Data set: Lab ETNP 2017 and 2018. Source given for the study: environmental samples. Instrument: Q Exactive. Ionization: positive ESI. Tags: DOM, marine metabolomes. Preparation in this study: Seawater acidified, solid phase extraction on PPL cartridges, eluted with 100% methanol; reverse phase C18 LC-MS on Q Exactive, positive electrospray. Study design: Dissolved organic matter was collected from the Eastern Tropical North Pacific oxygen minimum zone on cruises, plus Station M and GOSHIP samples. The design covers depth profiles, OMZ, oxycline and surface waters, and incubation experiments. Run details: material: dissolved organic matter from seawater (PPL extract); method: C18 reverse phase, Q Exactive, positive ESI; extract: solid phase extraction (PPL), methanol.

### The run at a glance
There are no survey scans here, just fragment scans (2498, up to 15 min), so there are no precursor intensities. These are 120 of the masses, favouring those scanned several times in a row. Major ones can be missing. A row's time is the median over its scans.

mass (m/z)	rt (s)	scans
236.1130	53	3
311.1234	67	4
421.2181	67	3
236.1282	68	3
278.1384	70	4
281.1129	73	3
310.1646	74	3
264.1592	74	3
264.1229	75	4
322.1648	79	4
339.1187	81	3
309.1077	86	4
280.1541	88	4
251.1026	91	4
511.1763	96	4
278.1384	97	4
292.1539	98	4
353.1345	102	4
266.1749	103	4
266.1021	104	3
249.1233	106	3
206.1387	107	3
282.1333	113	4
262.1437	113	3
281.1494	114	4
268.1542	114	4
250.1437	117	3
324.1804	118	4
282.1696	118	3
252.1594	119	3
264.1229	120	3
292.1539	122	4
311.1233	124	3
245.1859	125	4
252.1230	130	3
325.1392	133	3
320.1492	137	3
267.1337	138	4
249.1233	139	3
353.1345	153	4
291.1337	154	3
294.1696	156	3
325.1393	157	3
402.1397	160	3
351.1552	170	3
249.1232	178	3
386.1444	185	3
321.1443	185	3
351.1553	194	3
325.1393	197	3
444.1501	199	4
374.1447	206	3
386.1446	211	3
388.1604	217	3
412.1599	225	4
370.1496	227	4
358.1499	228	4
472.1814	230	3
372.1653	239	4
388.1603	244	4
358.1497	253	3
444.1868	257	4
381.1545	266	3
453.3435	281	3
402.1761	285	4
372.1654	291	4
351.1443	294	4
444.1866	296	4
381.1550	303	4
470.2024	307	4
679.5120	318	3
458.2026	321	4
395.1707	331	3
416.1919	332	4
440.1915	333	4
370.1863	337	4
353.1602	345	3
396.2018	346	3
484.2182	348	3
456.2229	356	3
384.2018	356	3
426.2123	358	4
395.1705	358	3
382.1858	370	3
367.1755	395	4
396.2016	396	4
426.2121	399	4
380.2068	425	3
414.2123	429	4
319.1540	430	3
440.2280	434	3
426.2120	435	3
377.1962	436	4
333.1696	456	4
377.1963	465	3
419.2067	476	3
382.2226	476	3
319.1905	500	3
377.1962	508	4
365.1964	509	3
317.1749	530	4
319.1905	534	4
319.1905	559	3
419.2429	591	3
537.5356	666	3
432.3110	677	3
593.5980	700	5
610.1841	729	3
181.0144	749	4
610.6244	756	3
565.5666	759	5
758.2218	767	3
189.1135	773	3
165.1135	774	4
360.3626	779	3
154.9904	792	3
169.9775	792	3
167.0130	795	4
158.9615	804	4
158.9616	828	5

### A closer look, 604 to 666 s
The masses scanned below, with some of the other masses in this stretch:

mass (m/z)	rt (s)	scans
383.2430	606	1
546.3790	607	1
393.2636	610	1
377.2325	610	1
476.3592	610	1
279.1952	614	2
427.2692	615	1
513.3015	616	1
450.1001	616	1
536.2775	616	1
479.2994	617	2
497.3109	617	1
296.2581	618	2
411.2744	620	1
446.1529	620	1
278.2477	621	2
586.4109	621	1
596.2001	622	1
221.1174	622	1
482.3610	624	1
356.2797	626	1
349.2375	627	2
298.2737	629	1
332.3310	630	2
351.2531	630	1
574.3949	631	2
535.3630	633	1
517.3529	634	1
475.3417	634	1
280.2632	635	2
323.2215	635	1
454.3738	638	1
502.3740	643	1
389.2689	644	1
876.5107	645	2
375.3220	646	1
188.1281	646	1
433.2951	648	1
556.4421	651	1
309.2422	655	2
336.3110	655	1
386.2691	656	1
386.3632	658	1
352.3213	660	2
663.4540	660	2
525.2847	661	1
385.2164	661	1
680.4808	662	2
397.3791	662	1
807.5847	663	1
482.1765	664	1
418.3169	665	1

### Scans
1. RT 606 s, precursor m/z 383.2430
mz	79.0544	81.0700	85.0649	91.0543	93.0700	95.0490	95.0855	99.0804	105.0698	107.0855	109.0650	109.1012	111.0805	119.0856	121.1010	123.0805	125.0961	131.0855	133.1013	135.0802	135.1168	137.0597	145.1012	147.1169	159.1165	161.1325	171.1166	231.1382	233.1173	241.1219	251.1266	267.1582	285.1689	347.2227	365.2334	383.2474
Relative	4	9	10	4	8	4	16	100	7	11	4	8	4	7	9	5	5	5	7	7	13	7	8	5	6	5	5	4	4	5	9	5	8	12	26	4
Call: The ion is C21H35O6+.
Annotated peaks: 79.0544 = C6H7+; 81.0700 = C6H9+; 85.0649 = C5H9O+; 91.0543 = C7H7+; 93.0700 = C7H9+; 95.0490 = C6H7O+; 95.0855 = C7H11+; 99.0804 = C6H11O+; 105.0698 = C8H9+; 107.0855 = C8H11+; 109.0650 = C7H9O+; 109.1012 = C8H13+; 111.0805 = C7H11O+; 119.0856 = C9H11+; 121.1010 = C9H13+; 123.0805 = C8H11O+; 125.0961 = C8H13O+; 131.0855 = C10H11+; 135.0802 = C9H11O+; 135.1168 = C10H15+; 137.0597 = C8H9O2+; 147.1169 = C11H15+; 159.1165 = C12H15+; 161.1325 = C12H17+; 171.1166 = C13H15+; 267.1582 = C15H23O4+; 285.1689 = C15H25O5+

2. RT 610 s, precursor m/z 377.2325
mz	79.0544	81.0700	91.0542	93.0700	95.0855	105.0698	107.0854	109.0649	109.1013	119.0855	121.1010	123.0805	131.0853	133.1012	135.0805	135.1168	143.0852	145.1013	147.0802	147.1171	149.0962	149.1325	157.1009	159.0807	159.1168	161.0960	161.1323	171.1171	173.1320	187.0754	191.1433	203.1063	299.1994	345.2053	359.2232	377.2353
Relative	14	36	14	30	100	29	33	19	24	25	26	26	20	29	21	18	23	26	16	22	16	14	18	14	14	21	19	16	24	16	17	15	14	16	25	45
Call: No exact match. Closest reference: 7-hydroxy-1,4a-dimethyl-9-oxo-7-propan-2-yl-2,3,4,4b,5,6,10,10a-octahydrophenanthrene-1-carboxylic acid, CC(C)C1(O)C=C2C(=O)CC3C(C)(C(=O)O)CCCC3(C)C2CC1 ([M+H]+ 335.2217), shifted by +42.0106 (+C2H2O). That gives C22H32O5 ([M+H]+). Treat the relationship as a lead only.
Annotated peaks: 79.0544 = C6H7+; 81.0700 = C6H9+; 91.0542 = C7H7+; 93.0700 = C7H9+; 95.0855 = C7H11+; 105.0698 = C8H9+; 107.0854 = C8H11+; 109.0649 = C7H9O+; 109.1013 = C8H13+; 119.0855 = C9H11+; 121.1010 = C9H13+; 123.0805 = C8H11O+; 131.0853 = C10H11+; 135.0805 = C9H11O+; 143.0852 = C11H11+; 147.0802 = C10H11O+; 147.1171 = C11H15+; 149.0962 = C10H13O+; 157.1009 = C12H13+; 159.0807 = C11H11O+; 159.1168 = C12H15+; 161.0960 = C11H13O+; 171.1171 = C13H15+; 173.1320 = C13H17+; 203.1063 = C13H15O2+; 377.2353 = precursor

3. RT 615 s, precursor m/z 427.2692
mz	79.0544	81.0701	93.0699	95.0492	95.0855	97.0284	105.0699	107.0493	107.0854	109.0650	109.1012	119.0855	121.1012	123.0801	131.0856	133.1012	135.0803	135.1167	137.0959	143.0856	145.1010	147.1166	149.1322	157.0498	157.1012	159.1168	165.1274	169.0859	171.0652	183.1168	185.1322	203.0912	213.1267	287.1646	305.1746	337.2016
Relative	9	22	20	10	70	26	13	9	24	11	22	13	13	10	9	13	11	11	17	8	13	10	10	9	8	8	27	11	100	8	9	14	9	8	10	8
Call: The ion is C23H39O7+.
Annotated peaks: 79.0544 = C6H7+; 81.0701 = C6H9+; 93.0699 = C7H9+; 95.0492 = C6H7O+; 95.0855 = C7H11+; 97.0284 = C5H5O2+; 105.0699 = C8H9+; 107.0493 = C7H7O+; 107.0854 = C8H11+; 109.0650 = C7H9O+; 109.1012 = C8H13+; 119.0855 = C9H11+; 121.1012 = C9H13+; 123.0801 = C8H11O+; 131.0856 = C10H11+; 135.0803 = C9H11O+; 135.1167 = C10H15+; 137.0959 = C9H13O+; 143.0856 = C11H11+; 147.1166 = C11H15+; 149.1322 = C11H17+; 157.0498 = C7H9O4+; 157.1012 = C12H13+; 159.1168 = C12H15+; 165.1274 = C11H17O+; 169.0859 = C9H13O3+; 171.0652 = C8H11O4+; 183.1168 = C14H15+; 185.1322 = C14H17+; 203.0912 = C9H15O5+; 213.1267 = C15H17O+; 337.2016 = C19H29O5+

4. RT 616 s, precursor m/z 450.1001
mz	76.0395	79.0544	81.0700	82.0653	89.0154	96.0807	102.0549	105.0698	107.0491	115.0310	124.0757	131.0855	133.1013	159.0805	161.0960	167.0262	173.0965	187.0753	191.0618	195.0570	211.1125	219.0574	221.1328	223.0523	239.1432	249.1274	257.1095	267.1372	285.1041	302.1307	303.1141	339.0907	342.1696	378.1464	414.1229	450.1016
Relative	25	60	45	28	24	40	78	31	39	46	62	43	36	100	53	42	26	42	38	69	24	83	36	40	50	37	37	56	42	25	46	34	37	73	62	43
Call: Neutral losses: HCl to 414.1229. Fragments with one fitting formula: 131.0855 C10H11+, 124.0757 C7H10NO+, 107.0491 C7H7O+, 105.0698 C8H9+, 102.0549 C4H8NO2+, 96.0807 C6H10N+, 82.0653 C5H8N+, 81.0700 C6H9+, 79.0544 C6H7+, 76.0395 C2H6NO2+.

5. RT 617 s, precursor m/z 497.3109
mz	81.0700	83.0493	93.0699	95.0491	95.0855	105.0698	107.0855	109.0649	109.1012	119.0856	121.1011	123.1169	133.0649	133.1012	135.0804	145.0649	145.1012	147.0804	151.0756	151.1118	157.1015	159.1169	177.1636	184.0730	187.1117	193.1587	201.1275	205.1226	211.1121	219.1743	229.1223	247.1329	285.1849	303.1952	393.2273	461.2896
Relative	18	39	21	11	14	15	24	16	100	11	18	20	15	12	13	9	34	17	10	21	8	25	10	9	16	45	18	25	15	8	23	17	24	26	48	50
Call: The ion is C27H45O8+.
Annotated peaks: 81.0700 = C6H9+; 83.0493 = C5H7O+; 93.0699 = C7H9+; 95.0491 = C6H7O+; 95.0855 = C7H11+; 105.0698 = C8H9+; 107.0855 = C8H11+; 109.0649 = C7H9O+; 109.1012 = C8H13+; 119.0856 = C9H11+; 121.1011 = C9H13+; 123.1169 = C9H15+; 133.0649 = C9H9O+; 135.0804 = C9H11O+; 145.0649 = C10H9O+; 147.0804 = C10H11O+; 151.0756 = C9H11O2+; 151.1118 = C10H15O+; 157.1015 = C12H13+; 159.1169 = C12H15+; 177.1636 = C13H21+; 187.1117 = C13H15O+; 193.1587 = C13H21O+; 201.1275 = C14H17O+; 205.1226 = C13H17O2+; 211.1121 = C15H15O+; 219.1743 = C15H23O+; 229.1223 = C15H17O2+; 247.1329 = C15H19O3+; 303.1952 = C19H27O3+; 393.2273 = C22H33O6+; 461.2896 = C27H41O6+

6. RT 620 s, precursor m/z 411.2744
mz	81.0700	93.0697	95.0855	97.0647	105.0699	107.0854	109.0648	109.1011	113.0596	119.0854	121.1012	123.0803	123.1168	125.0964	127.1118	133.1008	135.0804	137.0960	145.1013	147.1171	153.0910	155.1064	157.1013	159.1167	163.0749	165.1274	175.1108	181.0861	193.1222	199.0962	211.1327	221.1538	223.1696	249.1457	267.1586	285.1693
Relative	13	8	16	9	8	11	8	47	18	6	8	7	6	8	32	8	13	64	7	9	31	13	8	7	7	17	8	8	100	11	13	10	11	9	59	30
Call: The ion is C23H39O6+.
Annotated peaks: 81.0700 = C6H9+; 93.0697 = C7H9+; 95.0855 = C7H11+; 97.0647 = C6H9O+; 105.0699 = C8H9+; 107.0854 = C8H11+; 109.0648 = C7H9O+; 109.1011 = C8H13+; 113.0596 = C6H9O2+; 119.0854 = C9H11+; 121.1012 = C9H13+; 123.0803 = C8H11O+; 123.1168 = C9H15+; 125.0964 = C8H13O+; 127.1118 = C8H15O+; 135.0804 = C9H11O+; 137.0960 = C9H13O+; 147.1171 = C11H15+; 153.0910 = C9H13O2+; 155.1064 = C9H15O2+; 157.1013 = C12H13+; 159.1167 = C12H15+; 163.0749 = C10H11O2+; 165.1274 = C11H17O+; 175.1108 = C12H15O+; 181.0861 = C10H13O3+; 193.1222 = C12H17O2+; 199.0962 = C10H15O4+; 211.1327 = C12H19O3+; 221.1538 = C14H21O2+; 223.1696 = C14H23O2+; 267.1586 = C15H23O4+; 285.1693 = C15H25O5+

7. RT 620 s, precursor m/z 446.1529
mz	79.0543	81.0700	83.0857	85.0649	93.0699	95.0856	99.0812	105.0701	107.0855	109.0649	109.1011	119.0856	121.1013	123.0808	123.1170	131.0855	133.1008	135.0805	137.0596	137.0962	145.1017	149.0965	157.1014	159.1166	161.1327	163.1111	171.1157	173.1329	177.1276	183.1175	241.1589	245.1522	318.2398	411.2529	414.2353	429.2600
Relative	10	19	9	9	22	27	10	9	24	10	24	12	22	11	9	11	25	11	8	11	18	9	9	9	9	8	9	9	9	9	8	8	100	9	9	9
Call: Fragments with one fitting formula: 173.1329 C13H17+, 161.1327 C12H17+, 159.1166 C12H15+, 157.1014 C12H13+, 149.0965 C10H13O+, 137.0962 C9H13O+, 137.0596 C8H9O2+, 135.0805 C9H11O+, 131.0855 C10H11+, 123.1170 C9H15+, 123.0808 C8H11O+, 121.1013 C9H13+, 119.0856 C9H11+, 109.1011 C8H13+, 109.0649 C7H9O+, 107.0855 C8H11+, 105.0701 C8H9+, 95.0856 C7H11+, 93.0699 C7H9+, 85.0649 C5H9O+, 83.0857 C6H11+, 81.0700 C6H9+, 79.0543 C6H7+.

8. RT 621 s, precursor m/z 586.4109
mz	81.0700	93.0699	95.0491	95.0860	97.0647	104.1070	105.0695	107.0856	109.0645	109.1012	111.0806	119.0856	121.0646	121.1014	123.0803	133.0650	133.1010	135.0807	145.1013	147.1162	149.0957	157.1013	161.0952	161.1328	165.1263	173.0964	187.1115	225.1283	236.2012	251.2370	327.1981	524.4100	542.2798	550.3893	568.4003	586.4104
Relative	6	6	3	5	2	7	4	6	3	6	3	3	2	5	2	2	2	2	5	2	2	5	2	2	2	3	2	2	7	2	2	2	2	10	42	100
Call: The ion is C35H56NO6+.
Annotated peaks: 81.0700 = C6H9+; 93.0699 = C7H9+; 95.0491 = C6H7O+; 95.0860 = C7H11+; 97.0647 = C6H9O+; 104.1070 = C5H14NO+; 105.0695 = C8H9+; 107.0856 = C8H11+; 109.0645 = C7H9O+; 109.1012 = C8H13+; 111.0806 = C7H11O+; 119.0856 = C9H11+; 121.0646 = C8H9O+; 121.1014 = C9H13+; 123.0803 = C8H11O+; 133.0650 = C9H9O+; 135.0807 = C9H11O+; 147.1162 = C11H15+; 149.0957 = C10H13O+; 157.1013 = C12H13+; 161.0952 = C11H13O+; 161.1328 = C12H17+; 173.0964 = C12H13O+; 187.1115 = C13H15O+; 225.1283 = C16H17O+; 236.2012 = C15H26NO+; 251.2370 = C17H31O+; 524.4100 = C34H54NO3+; 550.3893 = C35H52NO4+; 568.4003 = C35H54NO5+; 586.4104 = precursor

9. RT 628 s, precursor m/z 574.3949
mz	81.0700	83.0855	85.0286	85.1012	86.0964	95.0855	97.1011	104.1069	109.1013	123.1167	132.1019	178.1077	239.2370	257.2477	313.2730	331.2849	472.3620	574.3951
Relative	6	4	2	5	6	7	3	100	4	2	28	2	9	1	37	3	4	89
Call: Tentative formulas, best first: C30H56NO9+ 0.86. If C30H56NO9+: fragments: 472.3620 C26H50NO6+, 313.2730 C19H37O3+, 239.2370 C16H31O+, 132.1019 C6H14NO2+, 109.1013 C8H13+, 104.1069 C5H14NO+, 95.0855 C7H11+, 86.0964 C5H12N+, 85.1012 C6H13+, 81.0700 C6H9+.

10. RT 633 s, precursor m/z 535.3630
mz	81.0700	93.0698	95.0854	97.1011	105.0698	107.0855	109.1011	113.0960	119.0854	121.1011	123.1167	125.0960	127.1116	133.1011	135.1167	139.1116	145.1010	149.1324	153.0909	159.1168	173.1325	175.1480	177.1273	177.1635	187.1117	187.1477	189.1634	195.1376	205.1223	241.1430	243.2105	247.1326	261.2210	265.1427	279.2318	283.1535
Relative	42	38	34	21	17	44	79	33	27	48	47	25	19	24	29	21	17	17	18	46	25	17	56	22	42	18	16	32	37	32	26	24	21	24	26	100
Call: The ion is C31H51O7+.
Annotated peaks: 81.0700 = C6H9+; 93.0698 = C7H9+; 95.0854 = C7H11+; 97.1011 = C7H13+; 105.0698 = C8H9+; 107.0855 = C8H11+; 109.1011 = C8H13+; 113.0960 = C7H13O+; 119.0854 = C9H11+; 121.1011 = C9H13+; 123.1167 = C9H15+; 125.0960 = C8H13O+; 127.1116 = C8H15O+; 135.1167 = C10H15+; 139.1116 = C9H15O+; 149.1324 = C11H17+; 153.0909 = C9H13O2+; 159.1168 = C12H15+; 173.1325 = C13H17+; 175.1480 = C13H19+; 177.1273 = C12H17O+; 177.1635 = C13H21+; 187.1117 = C13H15O+; 187.1477 = C14H19+; 189.1634 = C14H21+; 195.1376 = C12H19O2+; 205.1223 = C13H17O2+; 241.1430 = C13H21O4+; 243.2105 = C18H27+; 247.1326 = C15H19O3+; 261.2210 = C18H29O+; 265.1427 = C15H21O4+; 279.2318 = C18H31O2+; 283.1535 = C15H23O5+

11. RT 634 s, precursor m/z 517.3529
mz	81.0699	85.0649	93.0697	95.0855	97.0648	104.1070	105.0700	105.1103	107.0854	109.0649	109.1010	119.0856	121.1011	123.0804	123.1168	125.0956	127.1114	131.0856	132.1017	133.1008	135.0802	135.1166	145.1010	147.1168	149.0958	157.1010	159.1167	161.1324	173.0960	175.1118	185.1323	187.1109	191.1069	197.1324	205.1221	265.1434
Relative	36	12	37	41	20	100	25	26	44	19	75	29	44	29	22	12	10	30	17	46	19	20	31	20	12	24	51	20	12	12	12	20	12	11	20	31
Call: The ion is C31H49O6+.
Annotated peaks: 81.0699 = C6H9+; 85.0649 = C5H9O+; 93.0697 = C7H9+; 95.0855 = C7H11+; 97.0648 = C6H9O+; 105.0700 = C8H9+; 107.0854 = C8H11+; 109.0649 = C7H9O+; 109.1010 = C8H13+; 119.0856 = C9H11+; 121.1011 = C9H13+; 123.0804 = C8H11O+; 123.1168 = C9H15+; 125.0956 = C8H13O+; 127.1114 = C8H15O+; 131.0856 = C10H11+; 135.0802 = C9H11O+; 135.1166 = C10H15+; 147.1168 = C11H15+; 149.0958 = C10H13O+; 157.1010 = C12H13+; 159.1167 = C12H15+; 161.1324 = C12H17+; 173.0960 = C12H13O+; 175.1118 = C12H15O+; 185.1323 = C14H17+; 187.1109 = C13H15O+; 191.1069 = C12H15O2+; 197.1324 = C15H17+; 205.1221 = C13H17O2+; 265.1434 = C15H21O4+

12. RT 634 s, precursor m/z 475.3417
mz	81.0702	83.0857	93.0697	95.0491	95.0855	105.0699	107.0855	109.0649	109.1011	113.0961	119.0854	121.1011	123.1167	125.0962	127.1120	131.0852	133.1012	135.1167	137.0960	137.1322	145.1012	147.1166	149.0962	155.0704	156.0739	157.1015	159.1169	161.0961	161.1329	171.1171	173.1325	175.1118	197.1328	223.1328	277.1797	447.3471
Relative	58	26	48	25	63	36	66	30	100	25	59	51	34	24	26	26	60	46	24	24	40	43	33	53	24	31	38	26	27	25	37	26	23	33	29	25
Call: The ion is C29H47O5+.
Annotated peaks: 81.0702 = C6H9+; 83.0857 = C6H11+; 93.0697 = C7H9+; 95.0491 = C6H7O+; 95.0855 = C7H11+; 105.0699 = C8H9+; 107.0855 = C8H11+; 109.0649 = C7H9O+; 109.1011 = C8H13+; 113.0961 = C7H13O+; 119.0854 = C9H11+; 121.1011 = C9H13+; 123.1167 = C9H15+; 125.0962 = C8H13O+; 127.1120 = C8H15O+; 131.0852 = C10H11+; 135.1167 = C10H15+; 137.0960 = C9H13O+; 137.1322 = C10H17+; 147.1166 = C11H15+; 149.0962 = C10H13O+; 155.0704 = C8H11O3+; 157.1015 = C12H13+; 159.1169 = C12H15+; 161.0961 = C11H13O+; 161.1329 = C12H17+; 171.1171 = C13H15+; 173.1325 = C13H17+; 175.1118 = C12H15O+; 197.1328 = C15H17+; 223.1328 = C13H19O3+; 277.1797 = C17H25O3+; 447.3471 = C28H47O4+

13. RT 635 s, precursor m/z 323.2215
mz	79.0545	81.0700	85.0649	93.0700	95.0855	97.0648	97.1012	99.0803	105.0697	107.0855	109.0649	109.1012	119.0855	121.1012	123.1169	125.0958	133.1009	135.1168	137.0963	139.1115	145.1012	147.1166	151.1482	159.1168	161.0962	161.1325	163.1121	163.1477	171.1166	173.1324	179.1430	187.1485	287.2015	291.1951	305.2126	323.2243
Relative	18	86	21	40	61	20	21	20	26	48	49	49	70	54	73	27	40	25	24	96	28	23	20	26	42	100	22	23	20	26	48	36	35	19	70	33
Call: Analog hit: FA 18:2;O3 | [M+H-2H2O]+ | delta +30.0106 | +CH2O. That gives C19H31O4+. The scaffold is a hypothesis.
Annotated peaks: 79.0545 = C6H7+; 81.0700 = C6H9+; 85.0649 = C5H9O+; 93.0700 = C7H9+; 95.0855 = C7H11+; 97.0648 = C6H9O+; 97.1012 = C7H13+; 99.0803 = C6H11O+; 105.0697 = C8H9+; 107.0855 = C8H11+; 109.0649 = C7H9O+; 109.1012 = C8H13+; 119.0855 = C9H11+; 121.1012 = C9H13+; 123.1169 = C9H15+; 125.0958 = C8H13O+; 135.1168 = C10H15+; 137.0963 = C9H13O+; 139.1115 = C9H15O+; 147.1166 = C11H15+; 159.1168 = C12H15+; 161.0962 = C11H13O+; 161.1325 = C12H17+; 163.1121 = C11H15O+; 171.1166 = C13H15+; 173.1324 = C13H17+; 179.1430 = C12H19O+; 323.2243 = precursor

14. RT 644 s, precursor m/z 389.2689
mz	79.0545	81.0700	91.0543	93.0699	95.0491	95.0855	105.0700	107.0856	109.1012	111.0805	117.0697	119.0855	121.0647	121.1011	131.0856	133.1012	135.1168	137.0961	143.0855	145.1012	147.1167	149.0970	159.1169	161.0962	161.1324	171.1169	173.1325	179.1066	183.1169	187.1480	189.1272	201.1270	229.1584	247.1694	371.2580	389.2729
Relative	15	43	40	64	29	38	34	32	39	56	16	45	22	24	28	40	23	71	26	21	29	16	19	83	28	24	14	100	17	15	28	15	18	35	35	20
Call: The ion is C24H37O4+.
Annotated peaks: 79.0545 = C6H7+; 81.0700 = C6H9+; 91.0543 = C7H7+; 93.0699 = C7H9+; 95.0491 = C6H7O+; 95.0855 = C7H11+; 105.0700 = C8H9+; 107.0856 = C8H11+; 109.1012 = C8H13+; 111.0805 = C7H11O+; 117.0697 = C9H9+; 119.0855 = C9H11+; 121.0647 = C8H9O+; 121.1011 = C9H13+; 131.0856 = C10H11+; 135.1168 = C10H15+; 137.0961 = C9H13O+; 143.0855 = C11H11+; 147.1167 = C11H15+; 149.0970 = C10H13O+; 159.1169 = C12H15+; 161.0962 = C11H13O+; 161.1324 = C12H17+; 171.1169 = C13H15+; 173.1325 = C13H17+; 179.1066 = C11H15O2+; 183.1169 = C14H15+; 187.1480 = C14H19+; 189.1272 = C13H17O+; 201.1270 = C14H17O+; 229.1584 = C16H21O+; 247.1694 = C16H23O2+; 371.2580 = C24H35O3+; 389.2729 = precursor

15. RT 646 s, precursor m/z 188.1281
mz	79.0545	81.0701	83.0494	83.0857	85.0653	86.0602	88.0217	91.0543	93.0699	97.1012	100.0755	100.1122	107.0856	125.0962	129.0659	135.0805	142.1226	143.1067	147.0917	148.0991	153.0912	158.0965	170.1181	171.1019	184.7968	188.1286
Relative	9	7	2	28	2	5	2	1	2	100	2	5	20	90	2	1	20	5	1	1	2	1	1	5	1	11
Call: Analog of Azelaic acid (O=C(O)CCCCCCCC(=O)O); mass difference -0.9840, +HN -O. Formula C9H17NO3, [M+H]+. Most simply O replaced by NH (such as acid to amide), position undetermined. The scaffold is a hypothesis.
Annotated peaks: 79.0545 = C6H7+; 81.0701 = C6H9+; 83.0494 = C5H7O+; 83.0857 = C6H11+; 85.0653 = C5H9O+; 86.0602 = C4H8NO+; 91.0543 = C7H7+; 93.0699 = C7H9+; 97.1012 = C7H13+; 100.1122 = C6H14N+; 107.0856 = C8H11+; 125.0962 = C8H13O+; 135.0805 = C9H11O+; 142.1226 = C8H16NO+; 143.1067 = C8H15O2+; 153.0912 = C9H13O2+; 170.1181 = C9H16NO2+; 171.1019 = C9H15O3+; 188.1286 = precursor

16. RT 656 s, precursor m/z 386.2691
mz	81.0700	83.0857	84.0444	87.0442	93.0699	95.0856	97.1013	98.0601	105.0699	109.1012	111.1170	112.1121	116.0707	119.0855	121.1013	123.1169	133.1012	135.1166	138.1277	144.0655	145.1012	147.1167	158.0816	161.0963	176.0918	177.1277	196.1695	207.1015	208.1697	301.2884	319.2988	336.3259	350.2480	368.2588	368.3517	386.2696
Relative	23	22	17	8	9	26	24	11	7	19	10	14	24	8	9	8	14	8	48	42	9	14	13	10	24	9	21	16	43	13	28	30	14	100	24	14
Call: The ion is C24H36NO3+.
Annotated peaks: 81.0700 = C6H9+; 83.0857 = C6H11+; 84.0444 = C4H6NO+; 87.0442 = C4H7O2+; 93.0699 = C7H9+; 95.0856 = C7H11+; 97.1013 = C7H13+; 98.0601 = C5H8NO+; 105.0699 = C8H9+; 109.1012 = C8H13+; 111.1170 = C8H15+; 112.1121 = C7H14N+; 116.0707 = C5H10NO2+; 119.0855 = C9H11+; 121.1013 = C9H13+; 123.1169 = C9H15+; 135.1166 = C10H15+; 138.1277 = C9H16N+; 144.0655 = C6H10NO3+; 147.1167 = C11H15+; 158.0816 = C7H12NO3+; 161.0963 = C11H13O+; 177.1277 = C12H17O+; 196.1695 = C12H22NO+; 207.1015 = C12H15O3+; 208.1697 = C13H22NO+; 350.2480 = C24H32NO+; 368.2588 = C24H34NO2+; 386.2696 = precursor

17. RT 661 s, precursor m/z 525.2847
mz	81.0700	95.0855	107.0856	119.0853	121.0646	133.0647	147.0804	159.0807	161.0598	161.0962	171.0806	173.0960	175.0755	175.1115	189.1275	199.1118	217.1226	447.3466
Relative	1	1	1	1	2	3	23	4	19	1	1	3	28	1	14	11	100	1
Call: Level 4: C31H40O7 | [M+H]+.
Annotated peaks: 147.0804 = C10H11O+; 161.0598 = C10H9O2+; 175.0755 = C11H11O2+; 189.1275 = C13H17O+; 199.1118 = C14H15O+; 217.1226 = C14H17O2+

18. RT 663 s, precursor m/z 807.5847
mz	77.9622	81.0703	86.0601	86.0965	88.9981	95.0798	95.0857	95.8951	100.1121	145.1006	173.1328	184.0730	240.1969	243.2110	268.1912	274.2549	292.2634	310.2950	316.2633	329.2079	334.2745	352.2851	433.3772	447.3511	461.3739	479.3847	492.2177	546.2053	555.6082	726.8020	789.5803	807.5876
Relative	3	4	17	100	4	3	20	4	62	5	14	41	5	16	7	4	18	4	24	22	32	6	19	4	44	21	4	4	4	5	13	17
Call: Fragments with one fitting formula: 173.1328 C13H17+, 100.1121 C6H14N+, 95.0857 C7H11+, 86.0965 C5H12N+, 86.0601 C4H8NO+.

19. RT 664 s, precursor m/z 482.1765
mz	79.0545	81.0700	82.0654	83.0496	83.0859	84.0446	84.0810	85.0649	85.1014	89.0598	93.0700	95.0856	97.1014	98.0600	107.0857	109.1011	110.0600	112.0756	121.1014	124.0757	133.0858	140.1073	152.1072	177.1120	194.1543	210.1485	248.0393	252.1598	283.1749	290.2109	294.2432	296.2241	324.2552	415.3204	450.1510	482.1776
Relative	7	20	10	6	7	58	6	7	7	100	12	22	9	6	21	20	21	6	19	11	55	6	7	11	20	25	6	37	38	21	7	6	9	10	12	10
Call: Neutral losses: CH4O to 450.1510. Fragments with one fitting formula: 152.1072 C9H14NO+, 140.1073 C8H14NO+, 124.0757 C7H10NO+, 121.1014 C9H13+, 112.0756 C6H10NO+, 110.0600 C6H8NO+, 109.1011 C8H13+, 107.0857 C8H11+, 98.0600 C5H8NO+, 97.1014 C7H13+, 95.0856 C7H11+, 93.0700 C7H9+, 89.0598 C4H9O2+, 85.1014 C6H13+, 85.0649 C5H9O+, 84.0810 C5H10N+, 84.0446 C4H6NO+, 83.0859 C6H11+, 82.0654 C5H8N+, 81.0700 C6H9+, 79.0545 C6H7+. Tentative formulas, best first: C21H28N3O10+ 0.20.

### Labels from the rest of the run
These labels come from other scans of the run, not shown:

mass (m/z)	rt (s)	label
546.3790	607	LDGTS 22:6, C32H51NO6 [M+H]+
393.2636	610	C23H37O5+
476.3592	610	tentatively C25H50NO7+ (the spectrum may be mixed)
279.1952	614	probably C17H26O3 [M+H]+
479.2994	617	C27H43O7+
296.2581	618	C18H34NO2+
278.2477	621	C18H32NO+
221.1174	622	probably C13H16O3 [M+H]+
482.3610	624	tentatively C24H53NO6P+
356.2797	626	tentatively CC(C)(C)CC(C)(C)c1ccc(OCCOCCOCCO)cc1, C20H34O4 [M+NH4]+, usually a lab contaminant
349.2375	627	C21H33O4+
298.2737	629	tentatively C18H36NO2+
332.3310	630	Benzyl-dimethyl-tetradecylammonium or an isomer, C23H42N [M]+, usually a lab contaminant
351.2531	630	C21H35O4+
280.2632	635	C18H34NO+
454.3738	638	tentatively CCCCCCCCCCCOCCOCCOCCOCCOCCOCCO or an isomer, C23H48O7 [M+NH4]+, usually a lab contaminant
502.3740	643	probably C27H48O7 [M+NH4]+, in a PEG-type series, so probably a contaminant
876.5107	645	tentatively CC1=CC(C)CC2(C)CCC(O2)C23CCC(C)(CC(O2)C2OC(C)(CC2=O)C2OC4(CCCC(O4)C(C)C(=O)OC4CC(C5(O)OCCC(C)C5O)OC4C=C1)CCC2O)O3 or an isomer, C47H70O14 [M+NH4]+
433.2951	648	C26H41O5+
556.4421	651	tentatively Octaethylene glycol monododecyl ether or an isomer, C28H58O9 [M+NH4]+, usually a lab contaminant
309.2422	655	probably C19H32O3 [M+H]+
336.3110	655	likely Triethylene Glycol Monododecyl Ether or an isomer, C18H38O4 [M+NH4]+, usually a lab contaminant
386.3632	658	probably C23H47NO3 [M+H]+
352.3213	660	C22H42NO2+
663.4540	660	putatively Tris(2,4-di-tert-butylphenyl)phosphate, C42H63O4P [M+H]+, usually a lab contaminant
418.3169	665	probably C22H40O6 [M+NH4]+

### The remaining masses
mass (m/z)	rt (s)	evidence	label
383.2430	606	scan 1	C21H35O6+
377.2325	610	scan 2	probably C22H32O5 [M+H]+
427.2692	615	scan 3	C23H39O7+
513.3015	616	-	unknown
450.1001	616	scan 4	unknown
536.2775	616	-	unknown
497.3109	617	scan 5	C27H45O8+
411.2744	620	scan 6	C23H39O6+
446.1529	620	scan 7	unknown
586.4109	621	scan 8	C35H56NO6+
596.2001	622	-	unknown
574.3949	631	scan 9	unknown
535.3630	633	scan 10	C31H51O7+
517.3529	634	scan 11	C31H49O6+
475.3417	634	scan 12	C29H47O5+
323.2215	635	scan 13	C19H31O4+
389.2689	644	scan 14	C24H37O4+
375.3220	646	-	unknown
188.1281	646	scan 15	probably C9H17NO3 [M+H]+
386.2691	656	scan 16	C24H36NO3+
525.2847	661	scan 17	probably C31H40O7 [M+H]+
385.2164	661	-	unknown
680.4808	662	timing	probably [M+NH4]+ of the molecule that gives 663.4540 (putatively Tris(2,4-di-tert-butylphenyl)phosphate), usually a lab contaminant
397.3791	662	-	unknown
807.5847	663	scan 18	unknown
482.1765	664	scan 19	unknown

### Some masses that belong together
- At 660 s, 2 masses probably come from one molecule, putatively Tris(2,4-di-tert-butylphenyl)phosphate (C42H63O4P), usually a lab contaminant: 663.4540 [M+H]+ and 680.4808 [M+NH4]+.